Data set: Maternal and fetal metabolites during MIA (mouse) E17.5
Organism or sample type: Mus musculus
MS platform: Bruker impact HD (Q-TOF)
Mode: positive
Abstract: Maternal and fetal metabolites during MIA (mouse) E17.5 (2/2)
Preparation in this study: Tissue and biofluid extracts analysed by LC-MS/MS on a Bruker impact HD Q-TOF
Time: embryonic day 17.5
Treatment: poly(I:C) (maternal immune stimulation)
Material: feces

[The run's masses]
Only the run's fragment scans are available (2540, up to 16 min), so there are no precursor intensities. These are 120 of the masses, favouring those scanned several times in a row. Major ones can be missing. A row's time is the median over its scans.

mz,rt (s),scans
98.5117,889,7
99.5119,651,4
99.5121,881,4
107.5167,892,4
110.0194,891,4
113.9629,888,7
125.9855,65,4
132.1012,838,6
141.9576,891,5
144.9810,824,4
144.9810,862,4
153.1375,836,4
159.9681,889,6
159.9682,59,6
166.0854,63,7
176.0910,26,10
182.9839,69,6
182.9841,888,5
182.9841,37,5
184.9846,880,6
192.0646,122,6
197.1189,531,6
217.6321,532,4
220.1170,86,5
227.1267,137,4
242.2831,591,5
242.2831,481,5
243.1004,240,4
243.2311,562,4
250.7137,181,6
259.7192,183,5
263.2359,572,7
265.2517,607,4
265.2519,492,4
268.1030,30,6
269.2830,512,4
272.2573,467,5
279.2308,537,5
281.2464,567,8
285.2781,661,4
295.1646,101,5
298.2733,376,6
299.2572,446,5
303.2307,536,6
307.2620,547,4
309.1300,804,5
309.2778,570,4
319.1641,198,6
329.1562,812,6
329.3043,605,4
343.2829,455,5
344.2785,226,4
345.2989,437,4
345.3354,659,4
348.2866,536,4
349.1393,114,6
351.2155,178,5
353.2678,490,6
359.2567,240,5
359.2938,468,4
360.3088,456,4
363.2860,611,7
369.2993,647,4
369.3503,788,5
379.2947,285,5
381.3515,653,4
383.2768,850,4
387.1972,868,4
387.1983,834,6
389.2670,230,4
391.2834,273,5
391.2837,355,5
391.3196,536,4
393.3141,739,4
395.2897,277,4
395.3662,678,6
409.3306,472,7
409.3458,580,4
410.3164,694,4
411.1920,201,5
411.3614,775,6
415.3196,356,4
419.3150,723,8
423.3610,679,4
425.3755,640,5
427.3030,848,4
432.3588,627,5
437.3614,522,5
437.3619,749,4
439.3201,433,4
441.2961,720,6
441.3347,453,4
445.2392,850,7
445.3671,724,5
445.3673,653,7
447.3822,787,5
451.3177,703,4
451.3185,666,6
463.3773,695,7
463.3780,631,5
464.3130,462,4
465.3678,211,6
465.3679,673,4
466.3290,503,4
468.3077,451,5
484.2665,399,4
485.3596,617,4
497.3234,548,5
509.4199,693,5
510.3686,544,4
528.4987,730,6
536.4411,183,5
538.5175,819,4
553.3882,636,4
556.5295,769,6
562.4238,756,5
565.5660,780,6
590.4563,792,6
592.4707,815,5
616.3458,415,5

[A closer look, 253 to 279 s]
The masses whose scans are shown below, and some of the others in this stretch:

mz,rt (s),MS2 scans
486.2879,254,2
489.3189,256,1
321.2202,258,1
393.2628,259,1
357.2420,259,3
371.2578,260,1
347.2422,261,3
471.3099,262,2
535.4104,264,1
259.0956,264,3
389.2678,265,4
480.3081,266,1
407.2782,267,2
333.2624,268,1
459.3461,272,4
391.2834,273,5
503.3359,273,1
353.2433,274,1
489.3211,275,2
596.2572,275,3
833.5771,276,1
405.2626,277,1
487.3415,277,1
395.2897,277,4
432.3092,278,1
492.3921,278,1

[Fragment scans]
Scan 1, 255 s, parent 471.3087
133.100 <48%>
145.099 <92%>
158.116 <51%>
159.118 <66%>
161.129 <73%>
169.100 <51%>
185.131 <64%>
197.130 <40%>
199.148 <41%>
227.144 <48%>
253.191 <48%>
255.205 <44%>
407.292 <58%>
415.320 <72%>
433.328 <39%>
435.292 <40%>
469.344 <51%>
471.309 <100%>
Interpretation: Composition C29H43O5+; not identified further.

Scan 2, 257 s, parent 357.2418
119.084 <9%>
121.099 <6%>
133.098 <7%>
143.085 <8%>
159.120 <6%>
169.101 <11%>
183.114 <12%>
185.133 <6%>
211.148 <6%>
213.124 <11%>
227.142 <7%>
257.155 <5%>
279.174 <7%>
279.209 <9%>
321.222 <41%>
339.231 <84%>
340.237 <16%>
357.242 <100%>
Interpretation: Composition C23H33O3+; not identified further.
Peak formulas, by exact mass:
  m/z 357.242 C23H33O3+ precursor
  m/z 339.231 C23H31O2+ loss of H2O
  m/z 279.209 C21H27+ loss of C2H6O3
  m/z 279.174 C20H23O+
  m/z 227.142 C16H19O+ loss of C7H14O2
  m/z 211.148 C16H19+ loss of C7H14O3
  m/z 169.101 C13H13+ loss of C10H20O3
  m/z 143.085 C11H11+
  m/z 119.084 C9H11+

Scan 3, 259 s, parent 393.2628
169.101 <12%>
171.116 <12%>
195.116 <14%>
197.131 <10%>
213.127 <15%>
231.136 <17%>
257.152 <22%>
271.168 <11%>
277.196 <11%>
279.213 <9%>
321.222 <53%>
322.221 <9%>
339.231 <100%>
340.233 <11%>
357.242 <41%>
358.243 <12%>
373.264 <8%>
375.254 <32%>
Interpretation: Tentatively CC(CC(=O)O)C1CCC2C3C(=O)CC4CC(O)CCC4(C)C3CC(O)C12C or a related isomer (C23H36O5, [M+H]+). Likely class: Steroids and steroid derivatives.
Peak formulas, by exact mass:
  m/z 357.242 C23H33O3+ loss of 2 H2O
  m/z 339.231 C23H31O2+ loss of 3 H2O
  m/z 279.213 C14H31O5+ loss of C9H6
  m/z 231.136 C15H19O2+ loss of C8H18O3
  m/z 213.127 C15H17O+
  m/z 197.131 C15H17+
  m/z 195.116 C15H15+
  m/z 171.116 C13H15+
  m/z 169.101 C13H13+
Candidates for C23H36O5 [M+H]+, with the chance of each:
  CC(CC(=O)O)C1CCC2C3C(=O)CC4CC(O)CCC4(C)C3CC(O)C12C, p=0.40
  20,22-dihydrodigoxigenin, CC12CCC(O)CC1CCC1C2CC(O)C2(C)C(C3COC(=O)C3)CCC12O, p=0.06
  none of these, p=0.54

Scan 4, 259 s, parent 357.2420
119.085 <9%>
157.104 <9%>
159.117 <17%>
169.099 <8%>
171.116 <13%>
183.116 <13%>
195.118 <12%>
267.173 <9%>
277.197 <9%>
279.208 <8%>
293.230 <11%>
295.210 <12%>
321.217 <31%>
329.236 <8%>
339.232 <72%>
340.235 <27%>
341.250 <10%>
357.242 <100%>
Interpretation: Elutes with scan 3, and the two masses fit one molecule, C23H36O5, as [M+H]+ there and [M+H-2H2O]+ here. The ion is then C23H33O3+.
Peak formulas, by exact mass:
  m/z 357.242 C23H33O3+ precursor
  m/z 339.232 C23H31O2+ loss of H2O
  m/z 321.217 C23H29O+ loss of 2 H2O
  m/z 279.208 C21H27+ loss of C2H6O3
  m/z 267.173 C19H23O+ loss of C4H10O2
  m/z 183.116 C14H15+ loss of C9H18O3
  m/z 171.116 C13H15+ loss of C10H18O3
  m/z 169.099 C13H13+ loss of C10H20O3
  m/z 119.085 C9H11+

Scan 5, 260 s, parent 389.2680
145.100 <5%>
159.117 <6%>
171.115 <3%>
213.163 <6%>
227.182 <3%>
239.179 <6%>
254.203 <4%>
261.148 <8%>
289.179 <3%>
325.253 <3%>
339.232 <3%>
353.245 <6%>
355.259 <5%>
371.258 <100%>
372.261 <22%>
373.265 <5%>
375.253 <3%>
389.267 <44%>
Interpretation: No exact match. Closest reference: a known compound, CC(CCCC(=O)O)C1CCC2C3C(O)CC4CC(O)CCC4(C)C3CC(O)C12C ([M+H-2H2O]+ 387.2894), shifted by +1.9793 (+O -CH2). Ion formula C24H37O4+. The formula is firmer than the structure.
Peak formulas, by exact mass:
  m/z 389.267 C24H37O4+ precursor
  m/z 371.258 C24H35O3+ loss of H2O
  m/z 353.245 C24H33O2+ loss of 2 H2O
  m/z 289.179 C18H25O3+ loss of C6H12O
  m/z 261.148 C16H21O3+ loss of C8H16O
  m/z 239.179 C18H23+ loss of C6H14O4
  m/z 213.163 C16H21+ loss of C8H16O4
  m/z 171.115 C13H15+
  m/z 159.117 C12H15+
  m/z 145.100 C11H13+

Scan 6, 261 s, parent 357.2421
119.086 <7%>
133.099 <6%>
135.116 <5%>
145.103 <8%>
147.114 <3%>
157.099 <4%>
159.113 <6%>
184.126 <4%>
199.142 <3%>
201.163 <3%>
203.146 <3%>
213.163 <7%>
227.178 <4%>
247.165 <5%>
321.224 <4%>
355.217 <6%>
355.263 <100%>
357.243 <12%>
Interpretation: Elutes with scan 3, and the two masses fit one molecule, C23H36O5, as [M+H]+ there and [M+H-2H2O]+ here. So this ion is probably C23H33O3+.

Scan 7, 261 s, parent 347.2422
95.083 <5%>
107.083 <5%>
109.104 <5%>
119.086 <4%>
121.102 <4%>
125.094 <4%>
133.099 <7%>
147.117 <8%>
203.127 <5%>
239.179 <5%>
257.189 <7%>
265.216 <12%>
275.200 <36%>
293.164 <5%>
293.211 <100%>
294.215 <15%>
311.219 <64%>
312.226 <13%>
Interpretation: C18H35O6+; most likely C18H34O6 as [M+H]+. No structure assigned. Likely class: Fatty Acyls.
Peak formulas, by exact mass:
  m/z 311.219 C18H31O4+ loss of 2 H2O
  m/z 293.211 C18H29O3+ loss of 3 H2O
  m/z 275.200 C18H27O2+
  m/z 265.216 C17H29O2+
  m/z 257.189 C18H25O+
  m/z 203.127 C10H19O4+ loss of C8H16O2
  m/z 147.117 C11H15+
Candidates for C18H34O6 [M+H]+, with the chance of each:
  Phloionic acid, O=C(O)CCCCCCCC(O)C(O)CCCCCCCC(=O)O, p=0.46
  13-(2,3-dihydroxycyclopentyl)-6,7-dihydroxytridecanoic acid, O=C(O)CCCCC(O)C(O)CCCCCCC1CCC(O)C1O, p=0.03
  none of these, p=0.51

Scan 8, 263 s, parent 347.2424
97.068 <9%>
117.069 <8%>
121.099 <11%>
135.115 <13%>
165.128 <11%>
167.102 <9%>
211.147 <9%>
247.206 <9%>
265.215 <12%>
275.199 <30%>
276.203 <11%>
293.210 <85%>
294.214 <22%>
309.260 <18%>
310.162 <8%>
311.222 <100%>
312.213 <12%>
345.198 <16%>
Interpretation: C18H35O6+; most likely C18H34O6 as [M+H]+. No structure assigned. Likely class: Fatty Acyls.
Peak formulas, by exact mass:
  m/z 311.222 C18H31O4+ loss of 2 H2O
  m/z 293.210 C18H29O3+ loss of 3 H2O
  m/z 275.199 C18H27O2+
  m/z 265.215 C17H29O2+
  m/z 117.069 C9H9+
Candidates for C18H34O6 [M+H]+, with the chance of each:
  Phloionic acid, O=C(O)CCCCCCCC(O)C(O)CCCCCCCC(=O)O, p=0.38
  none of these, p=0.62

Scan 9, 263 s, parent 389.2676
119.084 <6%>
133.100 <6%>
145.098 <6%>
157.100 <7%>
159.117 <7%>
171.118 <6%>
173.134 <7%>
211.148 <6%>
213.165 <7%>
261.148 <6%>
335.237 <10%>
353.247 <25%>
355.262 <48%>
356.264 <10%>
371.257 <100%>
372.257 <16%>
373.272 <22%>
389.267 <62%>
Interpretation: Composition C24H37O4+; not identified further. Likely class: Steroids and steroid derivatives.
Peak formulas, by exact mass:
  m/z 389.267 C24H37O4+ precursor
  m/z 371.257 C24H35O3+ loss of H2O
  m/z 353.247 C24H33O2+ loss of 2 H2O
  m/z 335.237 C24H31O+ loss of 3 H2O
  m/z 261.148 C16H21O3+ loss of C8H16O
  m/z 211.148 C16H19+ loss of C8H18O4
  m/z 157.100 C12H13+
  m/z 133.100 C10H13+
  m/z 119.084 C9H11+

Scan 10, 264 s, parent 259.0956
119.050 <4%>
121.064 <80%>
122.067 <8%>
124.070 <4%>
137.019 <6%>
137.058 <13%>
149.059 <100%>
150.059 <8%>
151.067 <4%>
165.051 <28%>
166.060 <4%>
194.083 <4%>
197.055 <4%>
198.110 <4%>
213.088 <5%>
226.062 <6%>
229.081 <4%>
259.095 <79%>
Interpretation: C15H15O4+; most likely C15H14O4 as [M+H]+. No structure assigned. A better scan would help confirm this.
Peak formulas, by exact mass:
  m/z 259.095 C15H15O4+ precursor
  m/z 213.088 C14H13O2+ loss of CH2O2
  m/z 149.059 C9H9O2+ loss of C6H6O2
  m/z 137.058 C8H9O2+ loss of C7H6O2
  m/z 121.064 C8H9O+ loss of C7H6O3
  m/z 119.050 C8H7O+ loss of C7H8O3

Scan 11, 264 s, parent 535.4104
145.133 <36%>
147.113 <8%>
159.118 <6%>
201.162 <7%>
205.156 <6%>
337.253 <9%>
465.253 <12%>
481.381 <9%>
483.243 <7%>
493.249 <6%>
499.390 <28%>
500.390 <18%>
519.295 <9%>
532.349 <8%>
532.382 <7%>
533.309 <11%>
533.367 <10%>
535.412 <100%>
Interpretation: Mass differences fit 2 H2O to 499.390. By mass alone: 145.133 C7H17N2O+.

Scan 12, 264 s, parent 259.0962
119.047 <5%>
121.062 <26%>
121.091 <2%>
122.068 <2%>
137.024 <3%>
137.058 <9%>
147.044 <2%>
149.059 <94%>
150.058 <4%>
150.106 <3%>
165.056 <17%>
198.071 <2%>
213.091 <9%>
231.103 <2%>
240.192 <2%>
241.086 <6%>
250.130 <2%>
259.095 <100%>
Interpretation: C15H15O4+; most likely C15H14O4 as [M+H]+. No structure assigned. A better scan would help confirm this.
Peak formulas, by exact mass:
  m/z 259.095 C15H15O4+ precursor
  m/z 241.086 C15H13O3+ loss of H2O
  m/z 213.091 C14H13O2+ loss of CH2O2
  m/z 149.059 C9H9O2+ loss of C6H6O2
  m/z 137.058 C8H9O2+ loss of C7H6O2

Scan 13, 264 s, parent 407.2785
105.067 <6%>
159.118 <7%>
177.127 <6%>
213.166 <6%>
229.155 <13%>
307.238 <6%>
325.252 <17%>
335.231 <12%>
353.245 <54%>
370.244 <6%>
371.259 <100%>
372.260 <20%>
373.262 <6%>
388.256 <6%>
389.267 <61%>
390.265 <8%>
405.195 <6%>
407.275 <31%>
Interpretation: Composition C24H39O5+; not identified further. A better scan would help confirm this.

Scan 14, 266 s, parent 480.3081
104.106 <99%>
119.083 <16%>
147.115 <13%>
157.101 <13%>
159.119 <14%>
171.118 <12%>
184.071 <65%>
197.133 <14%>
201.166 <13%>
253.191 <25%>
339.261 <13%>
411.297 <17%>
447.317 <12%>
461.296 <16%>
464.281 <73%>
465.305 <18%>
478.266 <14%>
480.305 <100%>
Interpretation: Lipid: LPC 15:1 (C23H46NO7P, [M+H]+). Double-bond position and branching are not determined.
Peak formulas, by exact mass:
  m/z 480.305 C23H47NO7P+ precursor
  m/z 253.191 C12H30O3P+
  m/z 184.071 C5H15NO4P+
  m/z 157.101 C12H13+
  m/z 104.106 C5H14NO+

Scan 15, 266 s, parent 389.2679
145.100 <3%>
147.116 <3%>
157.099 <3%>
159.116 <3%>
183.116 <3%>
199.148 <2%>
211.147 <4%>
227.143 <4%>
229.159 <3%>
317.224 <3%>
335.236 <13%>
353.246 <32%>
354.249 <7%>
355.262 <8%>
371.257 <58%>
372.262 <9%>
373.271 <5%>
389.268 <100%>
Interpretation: Composition C24H37O4+; not identified further. Likely class: Steroids and steroid derivatives.
Peak formulas, by exact mass:
  m/z 389.268 C24H37O4+ precursor
  m/z 371.257 C24H35O3+ loss of H2O
  m/z 353.246 C24H33O2+ loss of 2 H2O
  m/z 335.236 C24H31O+ loss of 3 H2O
  m/z 317.224 C24H29+
  m/z 229.159 C16H21O+ loss of C8H16O3
  m/z 227.143 C16H19O+ loss of C8H18O3
  m/z 211.147 C16H19+ loss of C8H18O4
  m/z 199.148 C15H19+ loss of C9H18O4
  m/z 183.116 C14H15+
  m/z 159.116 C12H15+
  m/z 157.099 C12H13+
  m/z 147.116 C11H15+
  m/z 145.100 C11H13+

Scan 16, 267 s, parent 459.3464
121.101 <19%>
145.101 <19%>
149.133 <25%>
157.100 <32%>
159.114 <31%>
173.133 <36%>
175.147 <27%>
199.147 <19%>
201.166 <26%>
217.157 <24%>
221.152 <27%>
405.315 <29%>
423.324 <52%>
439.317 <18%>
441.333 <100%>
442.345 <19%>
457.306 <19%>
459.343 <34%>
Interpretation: C29H47O4+; most likely C29H46O4 as [M+H]+. No structure assigned.
Peak formulas, by exact mass:
  m/z 459.343 C29H47O4+ precursor
  m/z 441.333 C29H45O3+ loss of H2O
  m/z 423.324 C29H43O2+ loss of 2 H2O
  m/z 405.315 C29H41O+ loss of 3 H2O
  m/z 221.152 C14H21O2+
  m/z 217.157 C15H21O+
  m/z 199.147 C15H19+
  m/z 175.147 C13H19+
  m/z 157.100 C12H13+
  m/z 149.133 C11H17+
  m/z 145.101 C11H13+
  m/z 121.101 C9H13+

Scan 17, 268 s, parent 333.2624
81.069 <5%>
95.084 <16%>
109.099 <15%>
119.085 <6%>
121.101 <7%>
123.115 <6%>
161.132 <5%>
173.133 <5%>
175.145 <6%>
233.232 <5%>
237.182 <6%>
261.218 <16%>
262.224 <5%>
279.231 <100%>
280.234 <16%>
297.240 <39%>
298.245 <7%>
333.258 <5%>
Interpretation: C18H37O5+; most likely C18H36O5 as [M+H]+. No structure assigned. Likely class: Fatty Acyls.
Peak formulas, by exact mass:
  m/z 333.258 C18H37O5+ precursor
  m/z 297.240 C18H33O3+ loss of 2 H2O
  m/z 279.231 C18H31O2+ loss of 3 H2O
  m/z 261.218 C18H29O+
  m/z 237.182 C15H25O2+
  m/z 161.132 C12H17+
  m/z 123.115 C9H15+
  m/z 121.101 C9H13+
  m/z 119.085 C9H11+
  m/z 109.099 C8H13+
  m/z 95.084 C7H11+
  m/z 81.069 C6H9+

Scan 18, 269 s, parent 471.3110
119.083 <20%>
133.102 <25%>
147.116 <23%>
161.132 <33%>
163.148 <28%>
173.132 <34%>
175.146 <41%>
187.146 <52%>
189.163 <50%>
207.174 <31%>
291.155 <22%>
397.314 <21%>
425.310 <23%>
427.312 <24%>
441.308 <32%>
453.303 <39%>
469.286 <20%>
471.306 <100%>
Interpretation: Tentative composition C29H43O5+.

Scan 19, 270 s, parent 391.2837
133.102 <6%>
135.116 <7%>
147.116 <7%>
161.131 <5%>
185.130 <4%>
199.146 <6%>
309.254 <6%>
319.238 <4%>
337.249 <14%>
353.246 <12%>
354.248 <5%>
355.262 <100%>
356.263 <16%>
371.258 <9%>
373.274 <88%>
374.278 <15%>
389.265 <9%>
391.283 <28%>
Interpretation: Composition C24H39O4+; not identified further. Likely class: Steroids and steroid derivatives.
Peak formulas, by exact mass:
  m/z 391.283 C24H39O4+ precursor
  m/z 373.274 C24H37O3+ loss of H2O
  m/z 355.262 C24H35O2+ loss of 2 H2O
  m/z 337.249 C24H33O+ loss of 3 H2O
  m/z 319.238 C24H31+
  m/z 309.254 C23H33+
  m/z 199.146 C15H19+ loss of C9H20O4
  m/z 185.130 C14H17+
  m/z 161.131 C12H17+
  m/z 147.116 C11H15+
  m/z 135.116 C10H15+

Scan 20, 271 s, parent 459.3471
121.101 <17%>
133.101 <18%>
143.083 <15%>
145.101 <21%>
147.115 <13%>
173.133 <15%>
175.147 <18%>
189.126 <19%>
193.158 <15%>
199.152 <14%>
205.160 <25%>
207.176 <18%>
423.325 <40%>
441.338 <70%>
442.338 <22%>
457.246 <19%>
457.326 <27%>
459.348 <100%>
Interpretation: Composition C29H47O4+; not identified further. A better scan would help confirm this.

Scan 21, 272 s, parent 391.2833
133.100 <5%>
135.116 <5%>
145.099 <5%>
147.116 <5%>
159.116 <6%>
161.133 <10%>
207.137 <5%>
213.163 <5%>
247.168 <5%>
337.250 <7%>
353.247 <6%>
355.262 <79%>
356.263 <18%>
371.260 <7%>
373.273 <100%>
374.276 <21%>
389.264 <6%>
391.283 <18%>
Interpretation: Tentative: cholic acid (C24H40O5, [M+H-H2O]+), CC(CCC(=O)O)C1CCC2C3C(O)CC4CC(O)CCC4(C)C3CC(O)C12C, or a close isomer. Belongs to Lipids and lipid-like molecules > Steroids and steroid derivatives.
Peak formulas, by exact mass:
  m/z 391.283 C24H39O4+ precursor
  m/z 373.273 C24H37O3+ loss of H2O
  m/z 355.262 C24H35O2+ loss of 2 H2O
  m/z 337.250 C24H33O+ loss of 3 H2O
  m/z 247.168 C16H23O2+ loss of C8H16O2
  m/z 213.163 C16H21+ loss of C8H18O4
  m/z 207.137 C13H19O2+ loss of C11H20O2
  m/z 161.133 C12H17+
  m/z 159.116 C12H15+
  m/z 147.116 C11H15+
  m/z 135.116 C10H15+
  m/z 133.100 C10H13+

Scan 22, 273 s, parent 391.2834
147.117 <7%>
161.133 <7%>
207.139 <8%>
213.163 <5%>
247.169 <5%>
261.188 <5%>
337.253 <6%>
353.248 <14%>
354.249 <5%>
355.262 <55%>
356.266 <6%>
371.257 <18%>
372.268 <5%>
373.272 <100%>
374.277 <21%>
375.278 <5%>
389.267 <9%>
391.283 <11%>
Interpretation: Composition C24H39O4+; not identified further. Likely class: Steroids and steroid derivatives.
Peak formulas, by exact mass:
  m/z 391.283 C24H39O4+ precursor
  m/z 373.272 C24H37O3+ loss of H2O
  m/z 355.262 C24H35O2+ loss of 2 H2O
  m/z 337.253 C24H33O+ loss of 3 H2O
  m/z 247.169 C16H23O2+ loss of C8H16O2
  m/z 213.163 C16H21+ loss of C8H18O4
  m/z 161.133 C12H17+
  m/z 147.117 C11H15+
Candidates, with the chance of each:
  3beta-Hydroxy-11-oxo-5beta-cholan-24-oic Acid, CC(CCC(=O)O)C1CCC2C3CCC4CC(O)CCC4(C)C3C(=O)CC12C as [M+H]+, p=0.06
  cholic acid, CC(CCC(=O)O)C1CCC2C3C(O)CC4CC(O)CCC4(C)C3CC(O)C12C as [M+H-H2O]+, p=0.04
  3a,7k-chenodeoxy-cholic-acid, CC(CCC(=O)O)C1CCC2C3C(=O)CC4CC(O)CCC4(C)C3CCC12C as [M+H]+, p=0.04
  none of these, p=0.86

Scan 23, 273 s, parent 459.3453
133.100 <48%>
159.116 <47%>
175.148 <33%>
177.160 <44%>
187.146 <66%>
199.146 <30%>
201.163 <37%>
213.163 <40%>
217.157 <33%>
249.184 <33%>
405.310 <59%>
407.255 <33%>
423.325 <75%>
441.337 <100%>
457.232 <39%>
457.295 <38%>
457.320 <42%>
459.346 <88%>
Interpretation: Composition C29H47O4+; not identified further.
Peak formulas, by exact mass:
  m/z 459.346 C29H47O4+ precursor
  m/z 441.337 C29H45O3+ loss of H2O
  m/z 423.325 C29H43O2+ loss of 2 H2O
  m/z 249.184 C16H25O2+
  m/z 217.157 C15H21O+
  m/z 213.163 C16H21+
  m/z 201.163 C15H21+
  m/z 199.146 C15H19+
  m/z 187.146 C14H19+
  m/z 175.148 C13H19+
  m/z 159.116 C12H15+
  m/z 133.100 C10H13+

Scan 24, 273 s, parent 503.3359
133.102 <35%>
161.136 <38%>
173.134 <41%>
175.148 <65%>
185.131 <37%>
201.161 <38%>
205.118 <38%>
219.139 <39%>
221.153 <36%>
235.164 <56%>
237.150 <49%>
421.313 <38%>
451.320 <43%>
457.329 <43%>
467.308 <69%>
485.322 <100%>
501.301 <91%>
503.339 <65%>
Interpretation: Mass differences fit H2O to 485.322, CH2O2 to 457.329.

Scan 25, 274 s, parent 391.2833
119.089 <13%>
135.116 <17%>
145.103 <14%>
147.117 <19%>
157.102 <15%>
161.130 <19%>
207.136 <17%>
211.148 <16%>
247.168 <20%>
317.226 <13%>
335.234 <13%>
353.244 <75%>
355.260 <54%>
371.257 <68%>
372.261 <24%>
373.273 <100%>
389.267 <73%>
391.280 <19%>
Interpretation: Composition C24H39O4+; not identified further.

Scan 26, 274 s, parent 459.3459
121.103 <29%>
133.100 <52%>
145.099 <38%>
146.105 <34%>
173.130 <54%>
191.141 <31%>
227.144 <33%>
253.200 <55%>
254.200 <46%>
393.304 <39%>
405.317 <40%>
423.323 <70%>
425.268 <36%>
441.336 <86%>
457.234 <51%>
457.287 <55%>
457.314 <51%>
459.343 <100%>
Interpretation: Composition C29H47O4+; not identified further.

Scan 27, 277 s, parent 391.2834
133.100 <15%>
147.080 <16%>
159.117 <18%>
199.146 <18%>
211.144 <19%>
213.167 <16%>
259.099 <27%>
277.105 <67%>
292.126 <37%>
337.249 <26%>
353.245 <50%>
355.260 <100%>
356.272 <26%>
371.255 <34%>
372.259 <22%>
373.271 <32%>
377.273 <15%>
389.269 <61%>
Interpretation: Composition C24H39O4+; not identified further.

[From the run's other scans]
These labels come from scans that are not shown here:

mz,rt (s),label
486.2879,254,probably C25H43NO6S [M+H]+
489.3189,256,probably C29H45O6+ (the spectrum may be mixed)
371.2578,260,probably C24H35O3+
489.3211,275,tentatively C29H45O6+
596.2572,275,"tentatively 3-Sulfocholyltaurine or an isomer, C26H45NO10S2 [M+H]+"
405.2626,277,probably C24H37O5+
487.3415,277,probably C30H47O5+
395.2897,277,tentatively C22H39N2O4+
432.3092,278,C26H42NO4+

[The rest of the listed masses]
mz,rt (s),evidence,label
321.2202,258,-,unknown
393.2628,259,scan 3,"tentatively CC(CC(=O)O)C1CCC2C3C(=O)CC4CC(O)CCC4(C)C3CC(O)C12C or an isomer, C23H36O5 [M+H]+"
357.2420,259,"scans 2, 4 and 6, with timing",probably [M+H-2H2O]+ of the molecule that gives 393.2628 (C23H36O5)
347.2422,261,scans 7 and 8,probably C18H34O6 [M+H]+
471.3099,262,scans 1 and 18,probably C29H43O5+
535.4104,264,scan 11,unknown
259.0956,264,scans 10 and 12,probably C15H14O4 [M+H]+
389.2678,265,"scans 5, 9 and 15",C24H37O4+
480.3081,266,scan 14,"LPC 15:1, C23H46NO7P [M+H]+"
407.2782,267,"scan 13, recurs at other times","probably C24H39O5+ (perhaps background, or a peak's tail)"
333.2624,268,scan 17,probably C18H36O5 [M+H]+
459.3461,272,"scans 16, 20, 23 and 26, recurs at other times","probably C29H46O4 [M+H]+ (perhaps background, or a peak's tail)"
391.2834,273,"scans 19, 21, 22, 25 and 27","tentatively cholic acid or an isomer, C24H40O5 [M+H-H2O]+"
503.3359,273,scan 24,unknown
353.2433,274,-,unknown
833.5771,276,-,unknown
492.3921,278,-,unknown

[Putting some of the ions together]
- At 259 s, 2 masses probably come from one molecule, tentatively CC(CC(=O)O)C1CCC2C3C(=O)CC4CC(O)CCC4(C)C3CC(O)C12C or an isomer (C23H36O5): 393.2628 [M+H]+ and 357.2420 [M+H-2H2O]+.